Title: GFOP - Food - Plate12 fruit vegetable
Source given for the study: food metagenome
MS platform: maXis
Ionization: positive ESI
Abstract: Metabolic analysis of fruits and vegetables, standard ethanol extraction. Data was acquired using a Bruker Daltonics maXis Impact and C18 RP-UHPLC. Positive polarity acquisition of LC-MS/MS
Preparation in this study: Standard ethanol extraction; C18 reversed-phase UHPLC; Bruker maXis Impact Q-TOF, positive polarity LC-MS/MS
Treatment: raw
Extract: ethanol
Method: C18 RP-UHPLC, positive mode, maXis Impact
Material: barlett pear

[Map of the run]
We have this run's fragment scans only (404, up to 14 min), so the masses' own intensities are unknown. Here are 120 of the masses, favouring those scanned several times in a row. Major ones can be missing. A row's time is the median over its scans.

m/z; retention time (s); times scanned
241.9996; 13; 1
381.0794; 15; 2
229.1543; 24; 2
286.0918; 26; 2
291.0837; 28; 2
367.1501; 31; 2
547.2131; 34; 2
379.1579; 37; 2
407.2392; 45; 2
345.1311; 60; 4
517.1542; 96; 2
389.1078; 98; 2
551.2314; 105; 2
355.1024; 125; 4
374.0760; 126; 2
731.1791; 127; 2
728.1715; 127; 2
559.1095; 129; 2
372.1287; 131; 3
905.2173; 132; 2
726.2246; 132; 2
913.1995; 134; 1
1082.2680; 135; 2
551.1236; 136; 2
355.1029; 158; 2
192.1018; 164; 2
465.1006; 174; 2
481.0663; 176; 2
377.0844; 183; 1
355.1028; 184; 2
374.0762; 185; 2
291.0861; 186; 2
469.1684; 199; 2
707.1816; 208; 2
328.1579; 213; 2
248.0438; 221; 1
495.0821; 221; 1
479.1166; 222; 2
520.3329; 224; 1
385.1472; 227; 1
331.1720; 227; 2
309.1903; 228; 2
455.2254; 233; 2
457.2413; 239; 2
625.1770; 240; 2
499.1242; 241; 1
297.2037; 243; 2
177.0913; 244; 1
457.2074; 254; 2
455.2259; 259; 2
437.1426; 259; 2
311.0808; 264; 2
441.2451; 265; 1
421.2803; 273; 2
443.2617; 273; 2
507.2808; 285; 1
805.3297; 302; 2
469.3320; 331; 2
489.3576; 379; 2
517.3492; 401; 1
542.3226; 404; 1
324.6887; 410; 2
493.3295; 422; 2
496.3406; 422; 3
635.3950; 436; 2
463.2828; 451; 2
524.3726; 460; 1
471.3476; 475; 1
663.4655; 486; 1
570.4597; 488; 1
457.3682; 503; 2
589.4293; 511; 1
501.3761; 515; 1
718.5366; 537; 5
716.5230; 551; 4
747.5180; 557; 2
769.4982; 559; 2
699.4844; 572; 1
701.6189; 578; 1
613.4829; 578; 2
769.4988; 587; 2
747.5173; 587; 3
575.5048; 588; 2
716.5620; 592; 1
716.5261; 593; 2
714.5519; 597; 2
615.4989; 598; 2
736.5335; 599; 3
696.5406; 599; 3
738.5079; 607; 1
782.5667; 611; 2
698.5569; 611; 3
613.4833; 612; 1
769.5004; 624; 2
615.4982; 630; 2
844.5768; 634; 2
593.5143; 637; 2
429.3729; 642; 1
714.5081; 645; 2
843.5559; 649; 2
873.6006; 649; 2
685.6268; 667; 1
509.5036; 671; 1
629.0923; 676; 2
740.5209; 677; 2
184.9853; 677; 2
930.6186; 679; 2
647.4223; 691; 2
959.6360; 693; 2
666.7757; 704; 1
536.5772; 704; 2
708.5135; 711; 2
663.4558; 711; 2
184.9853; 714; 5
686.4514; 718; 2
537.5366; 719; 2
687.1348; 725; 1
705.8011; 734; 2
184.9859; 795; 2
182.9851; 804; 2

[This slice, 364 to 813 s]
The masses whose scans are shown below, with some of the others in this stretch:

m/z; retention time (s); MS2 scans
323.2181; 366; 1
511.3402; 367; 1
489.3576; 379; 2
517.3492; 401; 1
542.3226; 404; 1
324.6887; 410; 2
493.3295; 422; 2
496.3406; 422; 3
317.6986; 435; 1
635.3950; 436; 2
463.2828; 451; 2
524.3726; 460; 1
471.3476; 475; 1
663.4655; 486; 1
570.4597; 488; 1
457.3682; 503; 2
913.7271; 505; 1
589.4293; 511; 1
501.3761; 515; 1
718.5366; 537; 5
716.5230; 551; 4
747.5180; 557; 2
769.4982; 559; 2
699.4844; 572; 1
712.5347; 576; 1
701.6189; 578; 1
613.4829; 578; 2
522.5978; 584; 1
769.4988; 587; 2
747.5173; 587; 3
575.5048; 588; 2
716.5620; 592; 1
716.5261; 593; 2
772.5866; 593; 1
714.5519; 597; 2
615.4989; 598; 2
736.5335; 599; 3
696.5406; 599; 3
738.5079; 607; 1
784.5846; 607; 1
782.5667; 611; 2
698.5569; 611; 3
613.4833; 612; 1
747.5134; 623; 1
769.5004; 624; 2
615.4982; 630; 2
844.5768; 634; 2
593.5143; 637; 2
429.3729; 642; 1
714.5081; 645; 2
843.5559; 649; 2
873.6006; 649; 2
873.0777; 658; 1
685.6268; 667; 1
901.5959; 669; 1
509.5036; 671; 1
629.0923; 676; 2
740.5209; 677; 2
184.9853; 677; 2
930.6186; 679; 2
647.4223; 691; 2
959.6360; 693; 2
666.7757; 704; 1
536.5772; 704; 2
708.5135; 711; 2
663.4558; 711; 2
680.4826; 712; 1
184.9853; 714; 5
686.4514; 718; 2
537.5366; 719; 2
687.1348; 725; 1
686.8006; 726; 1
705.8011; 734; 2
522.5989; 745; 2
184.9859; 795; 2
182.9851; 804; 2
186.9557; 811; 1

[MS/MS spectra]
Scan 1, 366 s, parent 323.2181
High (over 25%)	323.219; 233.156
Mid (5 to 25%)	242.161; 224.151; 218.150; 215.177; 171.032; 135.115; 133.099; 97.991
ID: No confident formula. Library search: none.

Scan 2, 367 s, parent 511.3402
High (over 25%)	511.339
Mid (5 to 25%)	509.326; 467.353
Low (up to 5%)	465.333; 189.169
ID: Likely formula C30H48O5 ([M+Na]+, ion C30H48NaO5+).

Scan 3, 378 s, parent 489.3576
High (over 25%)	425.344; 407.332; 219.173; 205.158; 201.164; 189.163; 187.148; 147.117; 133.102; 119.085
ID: Tentative: euscaphic acid (C30H48O5, [M+H]+), CC1CCC2(C(=O)O)CCC3(C)C(=CCC4C5(C)CC(O)C(O)C(C)(C)C5CCC43C)C2C1(C)O, or a close isomer. Ambiguous: arjunic acid (CC1(C)CCC2(C(=O)O)CCC3(C)C(=CCC4C5(C)CC(O)C(O)C(C)(C)C5CCC43C)C2C1O) fits too.
Peak formulas, by exact mass: 407.332: C29H43O+; 205.158: C14H21O+; 201.164: C15H21+; 189.163: C14H21+; 187.148: C14H19+; 147.117: C11H15+; 133.102: C10H13+; 119.085: C9H11+

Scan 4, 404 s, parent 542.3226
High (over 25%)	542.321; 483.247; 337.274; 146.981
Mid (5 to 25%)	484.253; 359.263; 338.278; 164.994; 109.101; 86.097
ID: Likely formula C26H50NO7P ([M+Na]+, ion C26H50NNaO7P+). Confidence 1.00. Class: Glycerophospholipids.
Peak formulas, by exact mass: 542.321: C26H50NNaO7P+ precursor; 483.247: C23H41NaO7P+; 337.274: C21H37O3+; 146.981: C2H5NaO4P+; 109.101: C8H13+; 86.097: C5H12N+

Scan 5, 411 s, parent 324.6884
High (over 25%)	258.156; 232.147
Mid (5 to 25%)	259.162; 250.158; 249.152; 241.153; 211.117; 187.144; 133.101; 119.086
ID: No confident formula. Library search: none.

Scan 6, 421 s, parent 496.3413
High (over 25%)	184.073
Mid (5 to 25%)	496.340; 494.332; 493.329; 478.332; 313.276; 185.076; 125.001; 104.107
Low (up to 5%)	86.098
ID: Lipid: LPC 16:0 (C24H50NO7P, [M+H]+). Branching and the place of the chain on the backbone are not determined.
Peak formulas, by exact mass: 496.340: C24H51NO7P+ precursor; 184.073: C5H15NO4P+; 125.001: C2H6O4P+; 104.107: C5H14NO+

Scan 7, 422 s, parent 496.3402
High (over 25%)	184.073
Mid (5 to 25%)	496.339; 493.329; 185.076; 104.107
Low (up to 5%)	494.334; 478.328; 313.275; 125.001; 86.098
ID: Lipid: LPC 16:0 (C24H50NO7P, [M+H]+).
Peak formulas, by exact mass: 496.339: C24H51NO7P+ precursor; 313.275: C19H37O3+; 184.073: C5H15NO4P+; 125.001: C2H6O4P+; 104.107: C5H14NO+

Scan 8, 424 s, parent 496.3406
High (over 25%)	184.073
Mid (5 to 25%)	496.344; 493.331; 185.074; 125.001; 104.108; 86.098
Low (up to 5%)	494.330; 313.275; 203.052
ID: lysophosphatidylcholine; LPC 16:0; C24H50NO7P; [M+H]+.
Peak formulas, by exact mass: 496.344: C24H51NO7P+ precursor; 184.073: C5H15NO4P+; 104.108: C5H14NO+

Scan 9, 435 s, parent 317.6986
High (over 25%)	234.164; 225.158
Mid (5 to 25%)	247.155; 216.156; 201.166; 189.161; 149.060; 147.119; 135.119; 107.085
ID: Small ions: 107.085 C8H11+. No confident formula. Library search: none.

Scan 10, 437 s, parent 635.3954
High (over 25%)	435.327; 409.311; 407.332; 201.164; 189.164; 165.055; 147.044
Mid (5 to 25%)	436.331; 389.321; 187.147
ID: Likely formula C39H54O7 ([M+H]+, ion C39H55O7+). Confidence 0.96.
Peak formulas, by exact mass: 435.327: C30H43O2+; 409.311: C28H41O2+; 407.332: C29H43O+; 389.321: C29H41+; 201.164: C15H21+; 189.164: C14H21+; 165.055: C9H9O3+; 147.044: C9H7O2+

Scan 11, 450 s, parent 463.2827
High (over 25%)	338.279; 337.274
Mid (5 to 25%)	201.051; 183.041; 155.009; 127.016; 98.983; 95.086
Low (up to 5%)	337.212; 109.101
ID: [M+H]+ of C23H43O7P; a weak lead is CCCCCC=CCC=CCCCCCCCC(=O)OCC(O)COP(=O)(O)OCC or something close to it. Confidence 0.51. Class: Glycerophospholipids. Another ion of the same compound would help confirm this.
Peak formulas, by exact mass: 337.274: C21H37O3+; 183.041: C5H12O5P+; 127.016: C2H8O4P+; 109.101: C8H13+; 95.086: C7H11+

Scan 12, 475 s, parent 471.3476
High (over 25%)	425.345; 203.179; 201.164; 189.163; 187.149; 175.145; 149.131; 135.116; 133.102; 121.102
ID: Small ions: 135.116 C10H15+, 133.102 C10H13+. No confident formula. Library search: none.

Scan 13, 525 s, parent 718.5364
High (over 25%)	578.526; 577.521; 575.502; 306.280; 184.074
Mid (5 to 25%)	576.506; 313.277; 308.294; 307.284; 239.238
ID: The ion is C39H77NO8P+. Confidence 0.98. Class: Glycerophospholipids.
Peak formulas, by exact mass: 577.521: C37H69O4+; 575.502: C37H67O4+; 308.294: C20H38NO+; 306.280: C20H36NO+; 239.238: C16H31O+; 184.074: C5H15NO4P+

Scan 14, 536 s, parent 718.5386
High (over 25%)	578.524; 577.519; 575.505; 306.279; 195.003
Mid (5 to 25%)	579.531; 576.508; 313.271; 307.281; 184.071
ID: The ion is C39H77NO8P+. Confidence 0.98. Class: Glycerophospholipids.
Peak formulas, by exact mass: 577.519: C37H69O4+; 575.505: C37H67O4+; 306.279: C20H36NO+

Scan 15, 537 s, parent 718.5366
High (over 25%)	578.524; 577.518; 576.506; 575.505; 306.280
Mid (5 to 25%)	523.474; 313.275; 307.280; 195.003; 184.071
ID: The ion is C39H77NO8P+. Confidence 0.98. Class: Glycerophospholipids.
Peak formulas, by exact mass: 577.518: C37H69O4+; 575.505: C37H67O4+; 313.275: C19H37O3+; 306.280: C20H36NO+

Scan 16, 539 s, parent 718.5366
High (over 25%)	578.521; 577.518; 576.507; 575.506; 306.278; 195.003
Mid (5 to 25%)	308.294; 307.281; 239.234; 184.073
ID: The ion is C39H77NO8P+. Confidence 0.98.
Peak formulas, by exact mass: 577.518: C37H69O4+; 575.506: C37H67O4+; 308.294: C20H38NO+; 306.278: C20H36NO+; 184.073: C5H15NO4P+

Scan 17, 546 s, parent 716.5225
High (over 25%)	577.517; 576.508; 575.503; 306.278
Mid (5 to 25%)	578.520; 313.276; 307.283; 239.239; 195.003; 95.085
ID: The ion is C39H75NO8P+. Confidence 1.00. Class: Glycerophospholipids.
Peak formulas, by exact mass: 577.517: C37H69O4+; 575.503: C37H67O4+; 306.278: C20H36NO+; 95.085: C7H11+

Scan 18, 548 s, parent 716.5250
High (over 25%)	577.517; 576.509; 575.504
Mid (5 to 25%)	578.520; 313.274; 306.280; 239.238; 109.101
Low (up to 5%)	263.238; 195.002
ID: Level 3: PE 34:2 | C39H74NO8P | [M+H]+.
Peak formulas, by exact mass: 577.517: C37H69O4+; 575.504: C37H67O4+; 313.274: C19H37O3+; 306.280: C20H36NO+; 263.238: C18H31O+; 109.101: C8H13+

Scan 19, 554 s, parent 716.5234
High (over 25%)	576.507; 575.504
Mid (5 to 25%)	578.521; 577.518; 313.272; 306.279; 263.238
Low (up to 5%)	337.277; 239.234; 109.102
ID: Lipid: PE 34:2 (C39H74NO8P, [M+H]+). Sum composition; the individual chains are not resolved.
Peak formulas, by exact mass: 577.518: C37H69O4+; 575.504: C37H67O4+; 306.279: C20H36NO+; 263.238: C18H31O+

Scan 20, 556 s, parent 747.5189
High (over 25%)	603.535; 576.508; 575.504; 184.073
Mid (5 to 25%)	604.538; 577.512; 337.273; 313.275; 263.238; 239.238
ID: Likely formula C40H75O10P ([M+H]+, ion C40H76O10P+). Confidence 0.98. Class: Glycerophospholipids.
Peak formulas, by exact mass: 603.535: C39H71O4+; 575.504: C37H67O4+; 337.273: C21H37O3+; 313.275: C19H37O3+; 263.238: C18H31O+; 239.238: C16H31O+

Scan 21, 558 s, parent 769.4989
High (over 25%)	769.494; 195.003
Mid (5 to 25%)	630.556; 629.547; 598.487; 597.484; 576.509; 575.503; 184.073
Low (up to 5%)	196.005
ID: Elutes with scan 20, and the two masses fit one molecule, C40H75O10P, as [M+H]+ there and [M+Na]+ here. So this ion is probably C40H75NaO10P+.
Peak formulas, by exact mass: 769.494: C40H75NaO10P+ precursor; 629.547: C39H74NaO4+; 195.003: C3H9NaO6P+

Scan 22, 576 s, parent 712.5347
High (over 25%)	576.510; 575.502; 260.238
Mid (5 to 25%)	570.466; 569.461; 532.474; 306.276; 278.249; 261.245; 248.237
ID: A weak lead: HexCer 34:3;O3, C40H73NO9, [M+H]+. Confidence 0.69.
Peak formulas, by exact mass: 576.510: C37H68O4+•; 575.502: C37H67O4+; 532.474: C34H62NO3+; 278.249: C18H32NO+; 260.238: C18H30N+; 248.237: C17H30N+

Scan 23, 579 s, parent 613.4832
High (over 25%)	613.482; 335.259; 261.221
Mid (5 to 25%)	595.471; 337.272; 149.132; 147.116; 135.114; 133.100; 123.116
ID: Likely formula C39H64O5 ([M+H]+, ion C39H65O5+). Confidence 0.92. Class: Glycerolipids.
Peak formulas, by exact mass: 613.482: C39H65O5+ precursor; 595.471: C39H63O4+; 337.272: C21H37O3+; 335.259: C21H35O3+; 261.221: C18H29O+; 149.132: C11H17+; 133.100: C10H13+; 123.116: C9H15+

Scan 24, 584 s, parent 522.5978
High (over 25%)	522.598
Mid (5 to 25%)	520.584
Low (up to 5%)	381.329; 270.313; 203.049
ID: The ion is C36H76N+.

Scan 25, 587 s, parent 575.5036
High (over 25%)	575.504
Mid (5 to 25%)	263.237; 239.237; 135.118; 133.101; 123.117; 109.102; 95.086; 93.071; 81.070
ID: Likely formula C37H68O5 ([M+H-H2O]+, ion C37H67O4+). Confidence 0.90. Class: Glycerolipids.
Peak formulas, by exact mass: 575.504: C37H67O4+ precursor; 263.237: C18H31O+; 239.237: C16H31O+; 133.101: C10H13+; 123.117: C9H15+; 95.086: C7H11+; 93.071: C7H9+; 81.070: C6H9+

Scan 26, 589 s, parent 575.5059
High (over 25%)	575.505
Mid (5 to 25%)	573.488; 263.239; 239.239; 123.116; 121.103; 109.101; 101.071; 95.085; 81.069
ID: Small ions: 123.116 C9H15+, 109.101 C8H13+, 101.071 C4H9N2O+, 95.085 C7H11+, 81.069 C6H9+. No confident formula. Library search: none.

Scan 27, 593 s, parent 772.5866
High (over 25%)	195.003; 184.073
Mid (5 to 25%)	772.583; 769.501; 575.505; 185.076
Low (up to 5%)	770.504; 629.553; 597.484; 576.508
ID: Best ion formula, uncertain: C43H83NO8P+. Confidence 0.67.
Peak formulas, by exact mass: 772.583: C43H83NO8P+ precursor; 575.505: C37H67O4+; 184.073: C5H15NO4P+

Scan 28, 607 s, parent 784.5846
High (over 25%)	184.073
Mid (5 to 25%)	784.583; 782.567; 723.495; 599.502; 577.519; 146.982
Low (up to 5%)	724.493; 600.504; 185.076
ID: Likely formula C44H82NO8P ([M+H]+, ion C44H83NO8P+). Confidence 0.98. Class: Glycerophospholipids.
Peak formulas, by exact mass: 784.583: C44H83NO8P+ precursor; 599.502: C39H67O4+; 577.519: C37H69O4+; 184.073: C5H15NO4P+

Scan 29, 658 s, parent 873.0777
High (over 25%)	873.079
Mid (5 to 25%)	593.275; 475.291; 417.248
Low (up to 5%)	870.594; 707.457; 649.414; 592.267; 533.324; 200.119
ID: No confident formula. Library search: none.

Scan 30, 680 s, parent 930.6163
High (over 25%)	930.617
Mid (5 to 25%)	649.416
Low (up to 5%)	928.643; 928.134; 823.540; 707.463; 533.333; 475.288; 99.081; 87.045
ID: Small ions: 99.081 C6H11O+, 87.045 C4H7O2+. No confident formula. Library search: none.

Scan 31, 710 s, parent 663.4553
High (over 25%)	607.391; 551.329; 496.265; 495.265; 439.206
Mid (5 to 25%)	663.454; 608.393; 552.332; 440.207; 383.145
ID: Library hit: Tris(2,4-di-tert-butylphenyl)phosphate; C42H63O4P; [M+H]+; CC(C)(C)c1ccc(OP(=O)(Oc2ccc(C(C)(C)C)cc2C(C)(C)C)Oc2ccc(C(C)(C)C)cc2C(C)(C)C)c(C(C)(C)C)c1.
Peak formulas, by exact mass: 663.454: C42H64O4P+ precursor; 607.391: C38H56O4P+; 551.329: C34H48O4P+; 495.265: C30H40O4P+; 439.206: C26H32O4P+

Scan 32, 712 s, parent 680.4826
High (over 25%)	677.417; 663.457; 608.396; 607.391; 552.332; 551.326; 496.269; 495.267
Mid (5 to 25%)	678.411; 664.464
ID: Comes out with scan 31, and together they fit one molecule, C42H63O4P, as [M+H]+ there and [M+NH4]+ here. [M+NH4]+ of C42H63O4P, probably Tris(2,4-di-tert-butylphenyl)phosphate, CC(C)(C)c1ccc(OP(=O)(Oc2ccc(C(C)(C)C)cc2C(C)(C)C)Oc2ccc(C(C)(C)C)cc2C(C)(C)C)c(C(C)(C)C)c1. Confidence 0.79. Class: Organic phosphoric acids and derivatives.
Peak formulas, by exact mass: 664.464: C42H65O4P+•; 663.457: C42H64O4P+; 607.391: C38H56O4P+; 551.326: C34H48O4P+; 495.267: C30H40O4P+
Possible structures for C42H63O4P [M+NH4]+ (probability): Tris(2,4-di-tert-butylphenyl)phosphate, CC(C)(C)c1ccc(OP(=O)(Oc2ccc(C(C)(C)C)cc2C(C)(C)C)Oc2ccc(C(C)(C)C)cc2C(C)(C)C)c(C(C)(C)C)c1: 0.79; none of these: 0.21

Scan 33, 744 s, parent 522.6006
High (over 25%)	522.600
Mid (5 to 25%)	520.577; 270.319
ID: Best ion formula, uncertain: C36H76N+. This scan alone may not settle the call.

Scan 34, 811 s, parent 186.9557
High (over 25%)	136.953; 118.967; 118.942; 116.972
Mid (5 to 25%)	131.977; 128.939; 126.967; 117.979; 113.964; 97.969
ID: Likely inorganic or metal-containing ion. Confidence 0.80.

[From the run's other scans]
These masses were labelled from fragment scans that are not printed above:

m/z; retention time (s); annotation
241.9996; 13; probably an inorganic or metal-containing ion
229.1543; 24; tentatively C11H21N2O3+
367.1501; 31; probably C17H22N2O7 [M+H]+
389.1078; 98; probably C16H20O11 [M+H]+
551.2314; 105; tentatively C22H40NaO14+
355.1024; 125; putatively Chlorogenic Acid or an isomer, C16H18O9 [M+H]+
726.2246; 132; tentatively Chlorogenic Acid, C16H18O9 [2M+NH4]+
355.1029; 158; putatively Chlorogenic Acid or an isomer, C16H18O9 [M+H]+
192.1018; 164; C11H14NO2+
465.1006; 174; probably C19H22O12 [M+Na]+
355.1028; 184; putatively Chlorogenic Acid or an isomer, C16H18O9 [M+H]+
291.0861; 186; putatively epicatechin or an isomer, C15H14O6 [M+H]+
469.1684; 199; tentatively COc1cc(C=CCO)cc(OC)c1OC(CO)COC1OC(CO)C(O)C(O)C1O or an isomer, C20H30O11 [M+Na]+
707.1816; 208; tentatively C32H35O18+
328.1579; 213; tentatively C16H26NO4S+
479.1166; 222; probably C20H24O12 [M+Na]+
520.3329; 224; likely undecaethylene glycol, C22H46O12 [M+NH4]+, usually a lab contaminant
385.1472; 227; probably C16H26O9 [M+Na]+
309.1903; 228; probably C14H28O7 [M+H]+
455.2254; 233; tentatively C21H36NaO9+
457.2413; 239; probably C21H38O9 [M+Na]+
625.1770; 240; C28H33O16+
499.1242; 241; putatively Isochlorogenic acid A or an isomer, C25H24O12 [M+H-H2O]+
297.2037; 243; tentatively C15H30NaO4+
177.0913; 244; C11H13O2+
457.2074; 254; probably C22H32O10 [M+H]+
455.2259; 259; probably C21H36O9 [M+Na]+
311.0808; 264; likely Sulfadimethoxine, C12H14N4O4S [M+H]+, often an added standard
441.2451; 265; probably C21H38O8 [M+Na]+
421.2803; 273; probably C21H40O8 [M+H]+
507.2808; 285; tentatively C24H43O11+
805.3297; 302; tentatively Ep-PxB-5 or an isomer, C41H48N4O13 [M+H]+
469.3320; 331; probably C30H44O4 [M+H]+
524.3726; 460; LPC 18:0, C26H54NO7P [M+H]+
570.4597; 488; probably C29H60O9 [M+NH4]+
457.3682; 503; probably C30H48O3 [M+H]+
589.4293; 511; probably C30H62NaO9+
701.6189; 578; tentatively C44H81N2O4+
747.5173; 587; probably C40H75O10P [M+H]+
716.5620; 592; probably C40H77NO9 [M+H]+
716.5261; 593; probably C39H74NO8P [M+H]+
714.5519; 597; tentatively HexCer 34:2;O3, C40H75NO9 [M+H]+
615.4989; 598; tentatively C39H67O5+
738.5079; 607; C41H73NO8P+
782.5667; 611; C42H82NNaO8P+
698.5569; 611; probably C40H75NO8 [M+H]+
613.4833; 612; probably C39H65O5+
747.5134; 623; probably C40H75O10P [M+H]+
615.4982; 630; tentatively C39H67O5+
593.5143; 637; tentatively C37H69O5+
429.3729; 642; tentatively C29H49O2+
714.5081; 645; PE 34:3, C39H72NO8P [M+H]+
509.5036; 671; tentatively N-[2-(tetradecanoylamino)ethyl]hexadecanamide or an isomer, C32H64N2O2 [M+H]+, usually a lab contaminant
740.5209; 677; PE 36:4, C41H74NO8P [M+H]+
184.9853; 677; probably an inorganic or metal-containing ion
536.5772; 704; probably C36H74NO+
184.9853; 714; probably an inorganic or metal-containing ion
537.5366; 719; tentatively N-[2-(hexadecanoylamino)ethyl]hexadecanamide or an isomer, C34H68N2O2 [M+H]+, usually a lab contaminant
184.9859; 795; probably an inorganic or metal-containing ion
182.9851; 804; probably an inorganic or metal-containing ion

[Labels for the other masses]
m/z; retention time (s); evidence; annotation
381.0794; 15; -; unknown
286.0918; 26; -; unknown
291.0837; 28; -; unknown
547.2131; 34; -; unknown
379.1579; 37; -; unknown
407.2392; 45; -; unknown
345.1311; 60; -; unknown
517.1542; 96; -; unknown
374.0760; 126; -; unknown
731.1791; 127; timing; probably [2M+Na]+ of the molecule that gives 355.1024 (putatively Chlorogenic Acid or an isomer)
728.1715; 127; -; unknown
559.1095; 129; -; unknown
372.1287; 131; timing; probably [M+NH4]+ of the molecule that gives 726.2246 (tentatively Chlorogenic Acid)
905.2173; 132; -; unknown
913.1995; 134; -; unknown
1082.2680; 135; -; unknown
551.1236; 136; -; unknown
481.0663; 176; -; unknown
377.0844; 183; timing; probably [M+Na]+ of the molecule that gives 355.1028 (putatively Chlorogenic Acid or an isomer)
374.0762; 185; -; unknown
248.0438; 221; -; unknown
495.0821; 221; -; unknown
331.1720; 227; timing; probably [M+Na]+ of the molecule that gives 309.1903 (C14H28O7)
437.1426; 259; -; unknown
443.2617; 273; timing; probably [M+Na]+ of the molecule that gives 421.2803 (C21H40O8)
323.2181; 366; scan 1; unknown
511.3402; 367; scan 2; probably C30H48O5 [M+Na]+
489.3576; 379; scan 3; tentatively euscaphic acid or an isomer, C30H48O5 [M+H]+
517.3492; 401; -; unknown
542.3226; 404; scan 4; probably C26H50NO7P [M+Na]+
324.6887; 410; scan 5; unknown
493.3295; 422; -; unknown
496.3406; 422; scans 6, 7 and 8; LPC 16:0, C24H50NO7P [M+H]+
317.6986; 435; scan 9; unknown
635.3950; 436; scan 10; probably C39H54O7 [M+H]+
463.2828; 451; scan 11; tentatively CCCCCC=CCC=CCCCCCCCC(=O)OCC(O)COP(=O)(O)OCC or an isomer, C23H43O7P [M+H]+
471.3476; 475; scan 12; unknown
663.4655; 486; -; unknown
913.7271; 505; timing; probably [2M+H]+ of the molecule that gives 457.3682 (C30H48O3)
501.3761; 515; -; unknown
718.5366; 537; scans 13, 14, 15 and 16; C39H77NO8P+
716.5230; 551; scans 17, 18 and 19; PE 34:2, C39H74NO8P [M+H]+
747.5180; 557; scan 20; probably C40H75O10P [M+H]+
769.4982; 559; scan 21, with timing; probably [M+Na]+ of the molecule that gives 747.5180 (C40H75O10P)
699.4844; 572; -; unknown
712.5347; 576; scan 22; tentatively HexCer 34:3;O3, C40H73NO9 [M+H]+
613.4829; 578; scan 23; probably C39H64O5 [M+H]+
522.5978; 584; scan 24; probably C36H76N+
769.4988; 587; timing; probably [M+Na]+ of the molecule that gives 747.5173 (C40H75O10P)
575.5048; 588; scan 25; probably C37H68O5 [M+H-H2O]+
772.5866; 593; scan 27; tentatively C43H83NO8P+
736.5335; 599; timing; probably [M+Na]+ of the molecule that gives 714.5519 (tentatively HexCer 34:2;O3)
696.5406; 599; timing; probably [M+H-H2O]+ of the molecule that gives 714.5519 (tentatively HexCer 34:2;O3)
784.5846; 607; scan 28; probably C44H82NO8P [M+H]+
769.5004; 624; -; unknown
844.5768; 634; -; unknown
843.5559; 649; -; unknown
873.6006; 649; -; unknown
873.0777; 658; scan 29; unknown
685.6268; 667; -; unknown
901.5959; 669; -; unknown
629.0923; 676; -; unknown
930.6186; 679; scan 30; unknown
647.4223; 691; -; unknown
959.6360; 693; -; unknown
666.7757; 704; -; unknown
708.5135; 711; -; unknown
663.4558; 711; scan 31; putatively Tris(2,4-di-tert-butylphenyl)phosphate, C42H63O4P [M+H]+, usually a lab contaminant
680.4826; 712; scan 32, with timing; probably [M+NH4]+ of the molecule that gives 663.4558 (putatively Tris(2,4-di-tert-butylphenyl)phosphate), usually a lab contaminant
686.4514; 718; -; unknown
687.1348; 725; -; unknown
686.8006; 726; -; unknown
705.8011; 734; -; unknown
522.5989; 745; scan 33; tentatively C36H76N+
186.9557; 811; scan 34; probably an inorganic or metal-containing ion

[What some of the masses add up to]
- At 125 s, 2 masses probably come from one molecule, putatively Chlorogenic Acid or an isomer (C16H18O9): 355.1024 [M+H]+ and 731.1791 [2M+Na]+.
- At 132 s, 2 masses probably come from one molecule, tentatively Chlorogenic Acid (C16H18O9): 726.2246 [2M+NH4]+ and 372.1287 [M+NH4]+.
- At 184 s, 2 masses probably come from one molecule, putatively Chlorogenic Acid or an isomer (C16H18O9): 355.1028 [M+H]+ and 377.0844 [M+Na]+.
- At 228 s, 2 masses probably come from one molecule, C14H28O7: 309.1903 [M+H]+ and 331.1720 [M+Na]+.
- At 273 s, 2 masses probably come from one molecule, C21H40O8: 421.2803 [M+H]+ and 443.2617 [M+Na]+.
- At 503 s, 2 masses probably come from one molecule, C30H48O3: 457.3682 [M+H]+ and 913.7271 [2M+H]+.
- At 557 s, 2 masses probably come from one molecule, C40H75O10P: 747.5180 [M+H]+ and 769.4982 [M+Na]+.
- At 587 s, 2 masses probably come from one molecule, C40H75O10P: 747.5173 [M+H]+ and 769.4988 [M+Na]+.
- At 597 s, 3 masses probably come from one molecule, tentatively HexCer 34:2;O3 (C40H75NO9): 714.5519 [M+H]+, 736.5335 [M+Na]+ and 696.5406 [M+H-H2O]+.
- At 711 s, 2 masses probably come from one molecule, putatively Tris(2,4-di-tert-butylphenyl)phosphate (C42H63O4P), usually a lab contaminant: 663.4558 [M+H]+ and 680.4826 [M+NH4]+.